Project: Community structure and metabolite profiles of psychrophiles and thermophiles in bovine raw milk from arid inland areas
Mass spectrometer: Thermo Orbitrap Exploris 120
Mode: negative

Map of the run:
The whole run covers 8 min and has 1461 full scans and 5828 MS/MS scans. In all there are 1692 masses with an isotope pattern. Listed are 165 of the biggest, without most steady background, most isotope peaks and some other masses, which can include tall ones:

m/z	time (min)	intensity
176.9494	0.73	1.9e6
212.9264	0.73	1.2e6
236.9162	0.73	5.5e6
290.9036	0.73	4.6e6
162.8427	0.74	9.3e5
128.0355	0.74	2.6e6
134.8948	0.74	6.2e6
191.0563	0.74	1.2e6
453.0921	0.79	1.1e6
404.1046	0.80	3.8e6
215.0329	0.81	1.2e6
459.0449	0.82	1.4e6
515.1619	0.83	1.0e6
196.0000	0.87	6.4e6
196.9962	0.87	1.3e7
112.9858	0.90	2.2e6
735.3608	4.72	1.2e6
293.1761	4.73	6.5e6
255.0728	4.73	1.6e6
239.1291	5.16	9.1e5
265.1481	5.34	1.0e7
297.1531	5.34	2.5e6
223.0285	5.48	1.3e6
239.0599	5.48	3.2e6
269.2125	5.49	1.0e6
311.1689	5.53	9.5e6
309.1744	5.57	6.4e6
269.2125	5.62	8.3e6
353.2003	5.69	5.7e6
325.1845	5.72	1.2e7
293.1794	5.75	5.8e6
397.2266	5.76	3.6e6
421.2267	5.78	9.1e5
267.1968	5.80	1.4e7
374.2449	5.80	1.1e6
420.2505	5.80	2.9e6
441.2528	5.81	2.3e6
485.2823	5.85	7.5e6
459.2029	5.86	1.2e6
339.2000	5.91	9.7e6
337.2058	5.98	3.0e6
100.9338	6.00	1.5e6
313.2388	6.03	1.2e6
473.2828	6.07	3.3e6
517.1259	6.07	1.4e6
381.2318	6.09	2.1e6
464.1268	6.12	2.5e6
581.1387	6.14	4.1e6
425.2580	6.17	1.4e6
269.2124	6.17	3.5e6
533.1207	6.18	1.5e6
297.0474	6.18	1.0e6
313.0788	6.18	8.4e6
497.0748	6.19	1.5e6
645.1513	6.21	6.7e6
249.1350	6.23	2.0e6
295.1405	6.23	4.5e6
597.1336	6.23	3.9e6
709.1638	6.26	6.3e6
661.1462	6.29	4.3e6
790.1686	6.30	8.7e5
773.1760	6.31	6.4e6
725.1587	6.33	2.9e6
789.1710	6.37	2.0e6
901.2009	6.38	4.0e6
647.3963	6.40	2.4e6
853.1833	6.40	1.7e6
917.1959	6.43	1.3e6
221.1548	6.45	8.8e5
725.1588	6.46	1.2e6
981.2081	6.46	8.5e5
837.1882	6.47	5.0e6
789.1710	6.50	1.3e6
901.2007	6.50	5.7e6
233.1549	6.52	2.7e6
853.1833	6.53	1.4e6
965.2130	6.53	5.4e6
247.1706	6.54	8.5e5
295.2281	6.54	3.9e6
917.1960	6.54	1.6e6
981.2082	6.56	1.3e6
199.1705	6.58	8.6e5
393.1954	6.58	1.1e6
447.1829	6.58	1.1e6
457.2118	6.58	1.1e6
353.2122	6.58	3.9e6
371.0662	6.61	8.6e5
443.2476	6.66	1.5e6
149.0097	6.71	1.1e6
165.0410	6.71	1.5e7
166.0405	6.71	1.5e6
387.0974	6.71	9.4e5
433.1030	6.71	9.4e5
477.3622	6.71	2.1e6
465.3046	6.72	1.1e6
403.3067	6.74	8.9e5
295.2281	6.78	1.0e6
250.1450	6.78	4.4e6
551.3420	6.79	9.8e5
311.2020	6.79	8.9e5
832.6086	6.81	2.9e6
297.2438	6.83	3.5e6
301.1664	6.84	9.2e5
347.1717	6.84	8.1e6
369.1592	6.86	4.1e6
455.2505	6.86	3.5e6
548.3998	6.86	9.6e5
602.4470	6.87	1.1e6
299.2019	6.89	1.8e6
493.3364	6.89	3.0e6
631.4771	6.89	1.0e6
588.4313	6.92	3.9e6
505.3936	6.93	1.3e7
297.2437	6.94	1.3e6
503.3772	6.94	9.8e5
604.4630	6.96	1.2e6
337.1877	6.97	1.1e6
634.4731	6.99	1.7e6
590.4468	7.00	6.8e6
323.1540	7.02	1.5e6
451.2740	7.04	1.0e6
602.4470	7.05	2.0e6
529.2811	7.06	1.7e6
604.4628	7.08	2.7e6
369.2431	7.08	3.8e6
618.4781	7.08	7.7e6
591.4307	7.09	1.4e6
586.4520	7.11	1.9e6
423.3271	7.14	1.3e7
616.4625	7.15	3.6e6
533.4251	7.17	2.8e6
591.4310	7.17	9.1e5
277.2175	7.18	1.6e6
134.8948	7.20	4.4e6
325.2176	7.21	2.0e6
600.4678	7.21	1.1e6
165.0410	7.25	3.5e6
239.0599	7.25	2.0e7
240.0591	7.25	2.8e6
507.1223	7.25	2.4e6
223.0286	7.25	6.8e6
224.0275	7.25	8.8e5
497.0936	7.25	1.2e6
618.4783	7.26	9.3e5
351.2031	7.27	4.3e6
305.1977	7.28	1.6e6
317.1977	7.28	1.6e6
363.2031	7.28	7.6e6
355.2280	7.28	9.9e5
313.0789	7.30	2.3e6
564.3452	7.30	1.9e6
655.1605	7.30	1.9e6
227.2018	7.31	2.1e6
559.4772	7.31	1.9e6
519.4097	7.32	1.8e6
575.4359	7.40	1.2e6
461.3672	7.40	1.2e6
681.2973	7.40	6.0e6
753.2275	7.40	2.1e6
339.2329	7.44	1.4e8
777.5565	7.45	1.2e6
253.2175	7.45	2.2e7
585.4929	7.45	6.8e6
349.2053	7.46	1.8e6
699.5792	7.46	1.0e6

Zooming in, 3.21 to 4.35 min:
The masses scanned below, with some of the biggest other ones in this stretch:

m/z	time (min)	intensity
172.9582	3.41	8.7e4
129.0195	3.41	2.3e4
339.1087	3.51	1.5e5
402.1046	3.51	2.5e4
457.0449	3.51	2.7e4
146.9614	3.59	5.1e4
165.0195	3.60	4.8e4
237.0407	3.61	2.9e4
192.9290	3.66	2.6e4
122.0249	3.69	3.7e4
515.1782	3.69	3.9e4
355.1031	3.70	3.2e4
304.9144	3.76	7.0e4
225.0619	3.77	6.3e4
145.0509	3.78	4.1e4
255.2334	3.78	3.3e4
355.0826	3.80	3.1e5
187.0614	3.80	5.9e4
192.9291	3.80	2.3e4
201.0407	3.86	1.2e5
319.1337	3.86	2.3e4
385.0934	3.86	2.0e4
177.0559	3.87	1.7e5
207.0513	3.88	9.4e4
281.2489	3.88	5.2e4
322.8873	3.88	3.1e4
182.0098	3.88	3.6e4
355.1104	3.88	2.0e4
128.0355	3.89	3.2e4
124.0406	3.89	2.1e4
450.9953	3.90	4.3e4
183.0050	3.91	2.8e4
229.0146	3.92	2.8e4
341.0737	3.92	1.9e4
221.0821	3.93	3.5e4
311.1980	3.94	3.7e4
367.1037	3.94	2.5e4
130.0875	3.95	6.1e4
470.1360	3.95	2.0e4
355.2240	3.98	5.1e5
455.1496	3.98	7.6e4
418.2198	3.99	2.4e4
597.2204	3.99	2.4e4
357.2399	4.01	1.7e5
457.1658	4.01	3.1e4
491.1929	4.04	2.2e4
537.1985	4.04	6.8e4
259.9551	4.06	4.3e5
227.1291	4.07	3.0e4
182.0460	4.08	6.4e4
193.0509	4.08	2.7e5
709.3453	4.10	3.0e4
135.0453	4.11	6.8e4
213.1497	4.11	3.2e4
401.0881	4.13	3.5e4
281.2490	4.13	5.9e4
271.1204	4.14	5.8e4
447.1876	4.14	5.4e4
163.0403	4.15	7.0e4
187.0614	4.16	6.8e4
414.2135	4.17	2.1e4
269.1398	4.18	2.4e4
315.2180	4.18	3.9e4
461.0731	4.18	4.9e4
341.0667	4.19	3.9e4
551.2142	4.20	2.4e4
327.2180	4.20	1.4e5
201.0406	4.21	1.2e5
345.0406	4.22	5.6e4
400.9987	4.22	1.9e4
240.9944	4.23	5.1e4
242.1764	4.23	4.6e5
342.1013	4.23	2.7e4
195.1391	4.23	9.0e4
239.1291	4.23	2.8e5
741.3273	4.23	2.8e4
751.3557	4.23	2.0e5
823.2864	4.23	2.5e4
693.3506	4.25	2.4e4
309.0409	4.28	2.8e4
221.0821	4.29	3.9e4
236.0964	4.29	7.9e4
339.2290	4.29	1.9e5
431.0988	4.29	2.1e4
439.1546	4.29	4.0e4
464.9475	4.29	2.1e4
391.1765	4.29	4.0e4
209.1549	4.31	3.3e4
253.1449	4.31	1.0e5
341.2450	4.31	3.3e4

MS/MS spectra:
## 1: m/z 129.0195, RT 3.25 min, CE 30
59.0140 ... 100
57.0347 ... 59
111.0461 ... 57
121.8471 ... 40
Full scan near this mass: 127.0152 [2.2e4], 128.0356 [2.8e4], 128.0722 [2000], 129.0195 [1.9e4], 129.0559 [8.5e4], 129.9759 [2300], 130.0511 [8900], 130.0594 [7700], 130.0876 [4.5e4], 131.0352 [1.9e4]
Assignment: Ion C5H5O4-, likely [M-H]- of C5H6O4; structure open. The spectrum may be mixed.
Structure candidates for C5H6O4 [M-H]-, most likely first:
- 2,5-dioxopentanoic acid, O=CCCC(=O)C(=O)O: 0.21
- not listed: 0.79
Annotated peaks:
- 57.0347 = C3H5O- loss of C2O3
- 59.0140 = C2H3O2- loss of C3H2O2

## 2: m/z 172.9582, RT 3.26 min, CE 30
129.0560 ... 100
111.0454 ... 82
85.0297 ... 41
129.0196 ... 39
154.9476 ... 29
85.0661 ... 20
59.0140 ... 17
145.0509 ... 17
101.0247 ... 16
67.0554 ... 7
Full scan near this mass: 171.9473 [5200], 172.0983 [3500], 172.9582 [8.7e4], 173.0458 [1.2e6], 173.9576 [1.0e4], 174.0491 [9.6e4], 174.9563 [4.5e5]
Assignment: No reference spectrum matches. Formula: undetermined. The spectrum may be mixed.

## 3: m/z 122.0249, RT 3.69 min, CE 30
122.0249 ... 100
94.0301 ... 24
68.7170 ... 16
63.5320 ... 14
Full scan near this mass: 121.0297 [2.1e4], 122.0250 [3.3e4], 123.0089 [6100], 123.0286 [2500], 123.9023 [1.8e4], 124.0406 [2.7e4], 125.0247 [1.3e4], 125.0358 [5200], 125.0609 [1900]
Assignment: Ion formula C6H4NO2-; adduct and structure open. A better scan would help confirm this.

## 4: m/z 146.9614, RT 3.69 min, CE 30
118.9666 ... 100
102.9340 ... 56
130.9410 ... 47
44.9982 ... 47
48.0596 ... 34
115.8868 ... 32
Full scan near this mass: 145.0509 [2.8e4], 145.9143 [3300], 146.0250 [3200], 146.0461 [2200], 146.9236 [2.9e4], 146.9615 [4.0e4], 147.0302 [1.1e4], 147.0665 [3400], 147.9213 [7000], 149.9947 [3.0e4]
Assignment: Likely inorganic or metal-containing ion. The spectrum may be mixed.

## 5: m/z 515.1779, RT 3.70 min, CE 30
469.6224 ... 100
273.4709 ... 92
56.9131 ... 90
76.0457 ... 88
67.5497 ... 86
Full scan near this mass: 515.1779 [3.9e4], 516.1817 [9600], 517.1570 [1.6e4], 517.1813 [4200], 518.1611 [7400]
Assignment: Best ion formula, uncertain: C23H31O13-. This ion alone may not settle the call. Much of the strong signal is not assigned to this ion.

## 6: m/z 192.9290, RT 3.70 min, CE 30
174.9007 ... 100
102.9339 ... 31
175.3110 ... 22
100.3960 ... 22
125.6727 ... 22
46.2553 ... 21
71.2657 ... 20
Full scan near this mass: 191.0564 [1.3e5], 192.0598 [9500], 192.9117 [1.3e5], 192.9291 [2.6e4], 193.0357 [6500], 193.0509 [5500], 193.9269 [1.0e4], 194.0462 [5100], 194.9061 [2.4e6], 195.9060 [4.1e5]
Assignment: Likely inorganic or metal-containing ion. A better scan would help confirm this. The spectrum may be mixed.

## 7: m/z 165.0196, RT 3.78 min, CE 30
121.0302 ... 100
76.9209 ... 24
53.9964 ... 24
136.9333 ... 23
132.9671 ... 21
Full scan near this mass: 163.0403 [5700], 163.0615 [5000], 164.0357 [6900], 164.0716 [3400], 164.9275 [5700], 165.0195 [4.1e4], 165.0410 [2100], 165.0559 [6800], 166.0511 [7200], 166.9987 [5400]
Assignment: Ion C8H5O4-, likely [M-H]- of C8H6O4; structure open.
Structure candidates for C8H6O4 [M-H]-, most likely first:
- Terephthalic acid, O=C(O)c1ccc(C(=O)O)cc1: 0.41
- not listed: 0.59
Annotated peaks:
- 121.0302 = C7H5O2- loss of CO2

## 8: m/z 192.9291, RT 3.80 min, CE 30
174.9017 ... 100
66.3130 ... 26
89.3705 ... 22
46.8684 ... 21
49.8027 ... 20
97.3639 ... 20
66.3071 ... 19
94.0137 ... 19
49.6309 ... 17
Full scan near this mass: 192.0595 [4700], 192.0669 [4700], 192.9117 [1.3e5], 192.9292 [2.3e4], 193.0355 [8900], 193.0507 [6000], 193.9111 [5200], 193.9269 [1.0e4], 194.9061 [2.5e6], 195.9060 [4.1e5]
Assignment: Likely inorganic or metal-containing ion. A better scan would help confirm this. The spectrum may be mixed.

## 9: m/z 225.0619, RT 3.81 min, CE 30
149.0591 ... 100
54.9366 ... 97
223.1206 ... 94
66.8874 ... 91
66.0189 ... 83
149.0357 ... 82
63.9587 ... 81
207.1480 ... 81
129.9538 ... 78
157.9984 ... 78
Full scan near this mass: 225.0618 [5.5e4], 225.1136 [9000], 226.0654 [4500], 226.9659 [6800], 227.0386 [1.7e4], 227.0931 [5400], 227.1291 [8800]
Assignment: Ion formula C7H13O8-; adduct and structure open. A better scan would help confirm this. Much of the strong signal is not assigned to this ion.

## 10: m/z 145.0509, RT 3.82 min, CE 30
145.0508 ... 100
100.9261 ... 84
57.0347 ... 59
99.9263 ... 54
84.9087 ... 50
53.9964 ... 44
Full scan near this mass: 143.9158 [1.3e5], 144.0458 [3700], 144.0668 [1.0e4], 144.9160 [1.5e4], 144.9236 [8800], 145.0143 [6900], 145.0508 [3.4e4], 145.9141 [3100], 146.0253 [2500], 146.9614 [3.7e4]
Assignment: Ion formula C6H9O4-; adduct and structure open. Much of the strong signal is not assigned to this ion.

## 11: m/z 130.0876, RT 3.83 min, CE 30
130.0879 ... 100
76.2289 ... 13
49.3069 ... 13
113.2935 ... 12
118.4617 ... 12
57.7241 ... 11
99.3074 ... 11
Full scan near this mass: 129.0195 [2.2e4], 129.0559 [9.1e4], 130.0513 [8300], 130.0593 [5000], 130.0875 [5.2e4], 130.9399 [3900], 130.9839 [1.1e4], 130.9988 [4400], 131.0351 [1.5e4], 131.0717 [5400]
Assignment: Ion formula C6H12NO2-; adduct and structure open. A better scan would help confirm this.

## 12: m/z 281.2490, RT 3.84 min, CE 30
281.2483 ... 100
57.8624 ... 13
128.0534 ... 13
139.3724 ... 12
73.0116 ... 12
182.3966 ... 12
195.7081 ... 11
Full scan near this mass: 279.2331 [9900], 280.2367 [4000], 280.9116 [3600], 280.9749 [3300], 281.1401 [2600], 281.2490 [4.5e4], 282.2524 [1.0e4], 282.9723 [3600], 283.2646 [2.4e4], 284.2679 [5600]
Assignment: Ion formula C18H33O2-; adduct and structure open. A better scan would help confirm this.

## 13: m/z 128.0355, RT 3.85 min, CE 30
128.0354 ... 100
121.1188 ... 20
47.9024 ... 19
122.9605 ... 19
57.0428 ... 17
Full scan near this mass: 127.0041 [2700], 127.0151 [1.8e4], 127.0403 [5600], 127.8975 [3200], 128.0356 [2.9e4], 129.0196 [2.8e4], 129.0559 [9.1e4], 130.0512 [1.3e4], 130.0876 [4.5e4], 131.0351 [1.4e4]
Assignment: Best ion formula, uncertain: C5H6NO3-.

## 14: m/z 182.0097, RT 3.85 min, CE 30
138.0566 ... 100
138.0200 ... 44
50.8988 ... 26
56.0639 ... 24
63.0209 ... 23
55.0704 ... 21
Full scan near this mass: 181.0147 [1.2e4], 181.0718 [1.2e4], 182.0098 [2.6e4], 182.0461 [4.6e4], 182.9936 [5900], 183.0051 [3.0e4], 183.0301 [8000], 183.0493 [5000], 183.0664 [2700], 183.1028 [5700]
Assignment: Ion C7H4NO5-, likely [M-H]- of C7H5NO5; structure open. Much of the strong signal is not assigned to this ion. The spectrum may be mixed.

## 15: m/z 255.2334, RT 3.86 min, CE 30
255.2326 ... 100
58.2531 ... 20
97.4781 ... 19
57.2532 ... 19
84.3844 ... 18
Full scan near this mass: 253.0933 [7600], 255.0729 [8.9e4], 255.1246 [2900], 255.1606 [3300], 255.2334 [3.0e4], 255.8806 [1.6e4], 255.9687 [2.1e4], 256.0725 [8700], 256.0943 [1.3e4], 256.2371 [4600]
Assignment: Best ion formula, uncertain: C16H31O2-. A better scan would help confirm this. The spectrum may be mixed.

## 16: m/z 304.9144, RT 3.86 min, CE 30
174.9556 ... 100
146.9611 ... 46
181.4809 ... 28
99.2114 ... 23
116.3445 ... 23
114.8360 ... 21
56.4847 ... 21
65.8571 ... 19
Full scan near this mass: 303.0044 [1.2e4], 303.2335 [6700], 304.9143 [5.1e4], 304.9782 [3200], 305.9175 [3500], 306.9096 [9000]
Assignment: Likely inorganic or metal-containing ion. A better scan would help confirm this.

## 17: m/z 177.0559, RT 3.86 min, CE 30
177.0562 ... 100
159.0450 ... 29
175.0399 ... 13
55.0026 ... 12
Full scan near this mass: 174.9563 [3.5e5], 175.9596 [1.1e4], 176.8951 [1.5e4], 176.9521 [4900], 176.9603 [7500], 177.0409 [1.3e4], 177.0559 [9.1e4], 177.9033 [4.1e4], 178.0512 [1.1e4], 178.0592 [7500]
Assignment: Ion C10H9O3-, likely [M-H]- of C10H10O3; structure open.
Structure candidates for C10H10O3 [M-H]-, most likely first:
- 1a,2,7,7a-tetrahydronaphtho[2,3-b]oxirene-2,7-diol, OC1c2ccccc2C(O)C2OC12: 0.17
- Isosclerone, O=C1CCC(O)c2cccc(O)c21: 0.10
- 5,8-dihydronaphthalene-1,2,5-triol, Oc1ccc2c(c1O)CC=CC2O: 0.05
- not listed: 0.68
Annotated peaks:
- 159.0450 = C10H7O2- loss of H2O
- 177.0562 = precursor

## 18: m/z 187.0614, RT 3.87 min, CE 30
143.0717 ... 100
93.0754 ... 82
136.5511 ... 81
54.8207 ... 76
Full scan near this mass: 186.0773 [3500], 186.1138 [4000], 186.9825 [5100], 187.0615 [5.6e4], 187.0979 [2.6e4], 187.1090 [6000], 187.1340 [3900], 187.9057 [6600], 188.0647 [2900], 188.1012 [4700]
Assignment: Ion formula C8H11O5-; adduct and structure open. A better scan would help confirm this. Much of the strong signal is not assigned to this ion.

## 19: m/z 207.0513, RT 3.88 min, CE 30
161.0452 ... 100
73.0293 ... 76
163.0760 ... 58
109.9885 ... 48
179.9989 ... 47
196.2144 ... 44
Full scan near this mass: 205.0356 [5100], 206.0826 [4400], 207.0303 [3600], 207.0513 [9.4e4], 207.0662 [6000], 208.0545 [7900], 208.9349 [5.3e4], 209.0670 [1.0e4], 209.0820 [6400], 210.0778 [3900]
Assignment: Best ion formula, uncertain: C7H11O7-.

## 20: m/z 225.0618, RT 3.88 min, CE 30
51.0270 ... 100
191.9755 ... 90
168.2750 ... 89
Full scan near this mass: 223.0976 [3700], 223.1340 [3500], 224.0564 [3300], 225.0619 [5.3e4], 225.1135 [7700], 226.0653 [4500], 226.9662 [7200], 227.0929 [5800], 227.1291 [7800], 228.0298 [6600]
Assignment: Ion formula C7H13O8-; adduct and structure open. A better scan would help confirm this. Much of the strong signal is not assigned to this ion.

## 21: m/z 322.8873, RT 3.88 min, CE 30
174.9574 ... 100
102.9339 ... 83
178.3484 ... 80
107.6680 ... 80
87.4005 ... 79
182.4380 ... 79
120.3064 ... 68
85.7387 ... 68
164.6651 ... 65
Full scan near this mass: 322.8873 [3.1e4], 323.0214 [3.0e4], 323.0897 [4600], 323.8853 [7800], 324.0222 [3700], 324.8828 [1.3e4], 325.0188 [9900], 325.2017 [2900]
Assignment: Likely inorganic or metal-containing ion. A better scan would help confirm this. The spectrum may be mixed.

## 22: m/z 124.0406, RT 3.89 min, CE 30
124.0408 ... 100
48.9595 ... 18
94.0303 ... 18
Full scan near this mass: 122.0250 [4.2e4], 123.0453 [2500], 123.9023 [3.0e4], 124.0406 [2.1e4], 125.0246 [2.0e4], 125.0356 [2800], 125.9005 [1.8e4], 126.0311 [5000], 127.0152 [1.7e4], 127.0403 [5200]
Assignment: Ion formula C6H6NO2-; adduct and structure open. A better scan would help confirm this. The spectrum may be mixed.

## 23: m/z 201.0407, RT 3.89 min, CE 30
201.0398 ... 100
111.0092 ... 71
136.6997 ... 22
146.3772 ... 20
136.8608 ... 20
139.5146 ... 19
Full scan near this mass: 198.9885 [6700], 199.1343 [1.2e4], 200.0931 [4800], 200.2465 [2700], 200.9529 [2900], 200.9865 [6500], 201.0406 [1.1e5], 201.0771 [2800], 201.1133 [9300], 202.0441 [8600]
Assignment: Ion formula C8H9O6-; adduct and structure open. A better scan would help confirm this.

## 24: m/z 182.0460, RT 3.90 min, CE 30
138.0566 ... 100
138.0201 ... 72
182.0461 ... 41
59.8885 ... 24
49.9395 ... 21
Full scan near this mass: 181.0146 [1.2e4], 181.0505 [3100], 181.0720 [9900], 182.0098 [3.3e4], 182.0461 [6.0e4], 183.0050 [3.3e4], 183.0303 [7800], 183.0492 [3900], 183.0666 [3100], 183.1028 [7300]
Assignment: Ion C8H8NO4-, likely [M-H]- of C8H9NO4; structure open.
Annotated peaks:
- 138.0201 = C6H4NO3- loss of C2H4O
- 138.0566 = C7H8NO2- loss of CO2
- 182.0461 = precursor

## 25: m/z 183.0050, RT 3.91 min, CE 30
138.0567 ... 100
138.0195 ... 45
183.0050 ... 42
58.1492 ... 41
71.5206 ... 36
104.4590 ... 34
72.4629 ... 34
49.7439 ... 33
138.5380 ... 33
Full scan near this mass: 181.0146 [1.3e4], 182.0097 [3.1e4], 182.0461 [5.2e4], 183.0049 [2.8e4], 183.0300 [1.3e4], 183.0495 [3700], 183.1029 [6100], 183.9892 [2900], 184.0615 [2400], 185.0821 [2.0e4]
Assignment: Best ion formula, uncertain: C6H3N2O5-. A better scan would help confirm this. Much of the strong signal is not assigned to this ion.

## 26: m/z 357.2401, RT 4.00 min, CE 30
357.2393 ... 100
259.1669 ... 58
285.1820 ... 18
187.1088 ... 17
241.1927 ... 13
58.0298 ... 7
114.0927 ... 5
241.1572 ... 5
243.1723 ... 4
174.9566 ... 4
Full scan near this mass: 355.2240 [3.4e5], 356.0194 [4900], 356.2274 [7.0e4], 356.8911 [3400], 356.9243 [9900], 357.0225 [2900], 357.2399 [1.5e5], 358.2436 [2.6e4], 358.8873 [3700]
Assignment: Ion C18H33N2O5-, likely [M-H]- of C18H34N2O5; structure open.
Annotated peaks:
- 58.0298 = C2H4NO-
- 114.0927 = C6H12NO-
- 187.1088 = C8H15N2O3- loss of C10H18O2
- 241.1572 = C12H21N2O3- loss of C6H12O2
- 241.1927 = C13H25N2O2- loss of C5H8O3
- 243.1723 = C12H23N2O3- loss of C6H10O2
- 259.1669 = C12H23N2O4- loss of C6H10O
- 285.1820 = C14H25N2O4- loss of C4H8O
- 357.2393 = precursor

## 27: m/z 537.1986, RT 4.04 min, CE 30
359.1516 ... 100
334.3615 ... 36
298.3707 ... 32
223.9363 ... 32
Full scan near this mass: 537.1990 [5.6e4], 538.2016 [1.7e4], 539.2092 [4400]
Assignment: Best ion formula, uncertain: C26H33O12-.
Annotated peaks:
- 359.1516 = C20H23O6- loss of C6H10O6

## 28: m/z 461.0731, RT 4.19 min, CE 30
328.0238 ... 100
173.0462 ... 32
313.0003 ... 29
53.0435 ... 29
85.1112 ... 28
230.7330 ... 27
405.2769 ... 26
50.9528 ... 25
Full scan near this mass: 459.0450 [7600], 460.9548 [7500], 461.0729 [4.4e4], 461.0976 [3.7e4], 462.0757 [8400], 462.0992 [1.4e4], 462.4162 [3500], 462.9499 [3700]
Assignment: Ion C21H17O12-, likely [M-H]- of C21H18O12; structure open. The spectrum may be mixed.
Structure candidates for C21H18O12 [M-H]-, most likely first:
- COc1c(O)cc2c(=O)oc3c(OC)c(OC4OCC(O)C(O)C4O)cc4c(=O)oc1c2c34: 0.42
- COc1cc2c(=O)oc3c(OC4OC(CO)C(O)C4O)c(OC)cc4c(=O)oc(c1O)c2c34: 0.06
- COc1cc2c(=O)oc3c(OC)c(OC4OC(CO)C(O)C4O)cc4c(=O)oc(c1O)c2c34: 0.04
- not listed: 0.48
Annotated peaks:
- 173.0462 = C7H9O5-

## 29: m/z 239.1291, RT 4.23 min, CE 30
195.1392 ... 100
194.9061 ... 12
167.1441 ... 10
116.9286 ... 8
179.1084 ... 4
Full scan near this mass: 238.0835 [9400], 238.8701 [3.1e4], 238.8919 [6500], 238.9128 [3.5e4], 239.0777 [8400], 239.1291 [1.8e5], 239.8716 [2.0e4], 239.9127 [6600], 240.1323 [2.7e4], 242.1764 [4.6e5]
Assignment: Ion C13H19O4-, likely [M-H]- of C13H20O4; structure open.
Structure candidates for C13H20O4 [M-H]-, most likely first:
- CC(C)CC(=O)C1=C(O)C(CC(C)C)OC1=O: 0.07
- 2-heptyl-4-methylidene-5-oxooxolane-3-carboxylic acid, C=C1C(=O)OC(CCCCCCC)C1C(=O)O: 0.03
- not listed: 0.90
Annotated peaks:
- 167.1441 = C11H19O- loss of C2O3
- 179.1084 = C11H15O2- loss of C2H4O2
- 195.1392 = C12H19O2- loss of CO2

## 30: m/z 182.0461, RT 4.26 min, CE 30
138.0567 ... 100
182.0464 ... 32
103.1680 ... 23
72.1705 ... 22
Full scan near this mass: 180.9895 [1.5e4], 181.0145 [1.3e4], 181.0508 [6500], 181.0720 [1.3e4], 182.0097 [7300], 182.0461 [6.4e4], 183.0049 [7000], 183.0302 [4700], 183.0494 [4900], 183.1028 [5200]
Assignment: Ion C8H8NO4-, likely [M-H]- of C8H9NO4; structure open. A better scan would help confirm this.
Annotated peaks:
- 138.0567 = C7H8NO2- loss of CO2
- 182.0464 = precursor

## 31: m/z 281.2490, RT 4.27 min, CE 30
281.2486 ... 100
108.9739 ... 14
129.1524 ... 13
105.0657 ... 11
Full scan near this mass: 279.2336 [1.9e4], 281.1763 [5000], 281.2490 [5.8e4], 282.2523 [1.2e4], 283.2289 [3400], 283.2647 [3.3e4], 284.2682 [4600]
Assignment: Best ion formula, uncertain: C18H33O2-.

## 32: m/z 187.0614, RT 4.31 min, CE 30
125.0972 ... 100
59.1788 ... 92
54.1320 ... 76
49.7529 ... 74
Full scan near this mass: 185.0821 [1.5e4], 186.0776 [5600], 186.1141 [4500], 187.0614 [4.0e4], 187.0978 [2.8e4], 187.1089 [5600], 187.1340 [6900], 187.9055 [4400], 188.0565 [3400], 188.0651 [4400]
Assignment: Ion formula C8H11O5-; adduct and structure open. A better scan would help confirm this. Much of the strong signal is not assigned to this ion. The spectrum may be mixed.

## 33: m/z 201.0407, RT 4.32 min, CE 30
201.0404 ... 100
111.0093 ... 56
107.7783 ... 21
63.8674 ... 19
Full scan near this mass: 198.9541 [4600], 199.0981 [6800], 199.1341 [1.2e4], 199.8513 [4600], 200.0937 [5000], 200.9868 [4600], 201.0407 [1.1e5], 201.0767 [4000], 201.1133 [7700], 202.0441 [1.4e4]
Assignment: Ion formula C8H9O6-; adduct and structure open. A better scan would help confirm this.
Annotated peaks:
- 111.0093 = C5H3O3- loss of C3H6O3
- 201.0404 = precursor

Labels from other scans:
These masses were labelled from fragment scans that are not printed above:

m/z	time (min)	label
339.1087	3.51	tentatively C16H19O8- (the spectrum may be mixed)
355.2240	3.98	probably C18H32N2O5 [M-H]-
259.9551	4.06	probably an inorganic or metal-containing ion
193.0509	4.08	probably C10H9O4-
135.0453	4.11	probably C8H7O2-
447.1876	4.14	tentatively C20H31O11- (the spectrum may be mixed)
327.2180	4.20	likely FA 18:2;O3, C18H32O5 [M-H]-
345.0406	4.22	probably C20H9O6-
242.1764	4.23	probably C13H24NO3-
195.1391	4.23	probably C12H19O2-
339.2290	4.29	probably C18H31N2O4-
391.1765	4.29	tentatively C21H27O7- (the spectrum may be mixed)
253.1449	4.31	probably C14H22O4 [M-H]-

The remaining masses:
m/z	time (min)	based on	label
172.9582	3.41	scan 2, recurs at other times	no label (perhaps background, or a peak's tail)
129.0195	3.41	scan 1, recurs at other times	probably C5H6O4 [M-H]- (the spectrum may be mixed) (perhaps background, or a peak's tail)
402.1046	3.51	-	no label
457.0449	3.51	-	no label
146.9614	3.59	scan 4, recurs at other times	probably an inorganic or metal-containing ion (perhaps background, or a peak's tail)
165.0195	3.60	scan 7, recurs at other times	probably C8H6O4 [M-H]- (perhaps background, or a peak's tail)
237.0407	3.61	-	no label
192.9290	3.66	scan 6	probably an inorganic or metal-containing ion
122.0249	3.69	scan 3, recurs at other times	probably C6H4NO2- (perhaps background, or a peak's tail)
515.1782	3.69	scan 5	tentatively C23H31O13- (the spectrum may be mixed)
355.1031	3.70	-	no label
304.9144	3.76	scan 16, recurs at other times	probably an inorganic or metal-containing ion (perhaps background, or a peak's tail)
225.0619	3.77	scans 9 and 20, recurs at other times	probably C7H13O8- (the spectrum may be mixed) (perhaps background, or a peak's tail)
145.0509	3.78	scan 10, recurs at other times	probably C6H9O4- (the spectrum may be mixed) (perhaps background, or a peak's tail)
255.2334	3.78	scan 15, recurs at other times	tentatively C16H31O2- (the spectrum may be mixed) (perhaps background, or a peak's tail)
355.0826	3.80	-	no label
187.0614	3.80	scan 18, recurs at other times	probably C8H11O5- (the spectrum may be mixed) (perhaps background, or a peak's tail)
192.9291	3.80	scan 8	probably an inorganic or metal-containing ion
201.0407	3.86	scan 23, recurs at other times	probably C8H9O6- (perhaps background, or a peak's tail)
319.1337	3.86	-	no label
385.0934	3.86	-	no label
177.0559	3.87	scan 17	probably C10H10O3 [M-H]-
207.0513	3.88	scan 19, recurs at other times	tentatively C7H11O7- (perhaps background, or a peak's tail)
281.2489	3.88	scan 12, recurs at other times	probably C18H33O2- (perhaps background, or a peak's tail)
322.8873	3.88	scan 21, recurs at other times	probably an inorganic or metal-containing ion (perhaps background, or a peak's tail)
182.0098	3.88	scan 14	probably C7H5NO5 [M-H]- (the spectrum may be mixed)
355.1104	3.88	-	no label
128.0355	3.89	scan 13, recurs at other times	tentatively C5H6NO3- (perhaps background, or a peak's tail)
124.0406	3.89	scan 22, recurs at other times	probably C6H6NO2- (the spectrum may be mixed) (perhaps background, or a peak's tail)
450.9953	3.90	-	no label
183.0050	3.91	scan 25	tentatively C6H3N2O5- (the spectrum may be mixed)
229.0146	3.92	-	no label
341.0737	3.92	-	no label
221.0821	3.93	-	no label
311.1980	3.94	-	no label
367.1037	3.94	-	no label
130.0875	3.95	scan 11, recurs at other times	probably C6H12NO2- (perhaps background, or a peak's tail)
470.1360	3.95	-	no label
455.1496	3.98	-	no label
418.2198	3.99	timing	probably [M+NO3]- of the molecule that gives 355.2240 (C18H32N2O5)
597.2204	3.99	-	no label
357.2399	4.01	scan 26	probably C18H34N2O5 [M-H]-
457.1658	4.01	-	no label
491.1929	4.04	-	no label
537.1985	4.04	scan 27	tentatively C26H33O12-
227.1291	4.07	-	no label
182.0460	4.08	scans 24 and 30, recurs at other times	probably C8H9NO4 [M-H]- (perhaps background, or a peak's tail)
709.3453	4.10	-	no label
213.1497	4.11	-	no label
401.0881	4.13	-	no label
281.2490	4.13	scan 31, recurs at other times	tentatively C18H33O2- (perhaps background, or a peak's tail)
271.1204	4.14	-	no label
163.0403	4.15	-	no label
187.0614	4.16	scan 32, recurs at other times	probably C8H11O5- (the spectrum may be mixed) (perhaps background, or a peak's tail)
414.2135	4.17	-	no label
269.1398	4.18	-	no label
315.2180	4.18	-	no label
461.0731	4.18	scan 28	probably C21H18O12 [M-H]- (the spectrum may be mixed)
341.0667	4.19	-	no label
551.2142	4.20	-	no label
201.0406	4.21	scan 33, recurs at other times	probably C8H9O6- (perhaps background, or a peak's tail)
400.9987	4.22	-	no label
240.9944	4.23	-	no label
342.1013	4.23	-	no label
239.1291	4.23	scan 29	probably C13H20O4 [M-H]-
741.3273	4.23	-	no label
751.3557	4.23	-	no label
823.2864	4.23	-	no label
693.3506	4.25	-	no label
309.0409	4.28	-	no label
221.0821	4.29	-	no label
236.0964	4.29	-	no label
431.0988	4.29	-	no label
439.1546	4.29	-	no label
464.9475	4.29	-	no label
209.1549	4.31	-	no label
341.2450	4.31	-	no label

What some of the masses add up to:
- At 3.98 min, 2 masses probably come from one molecule, C18H32N2O5: 355.2240 [M-H]- and 418.2198 [M+NO3]-.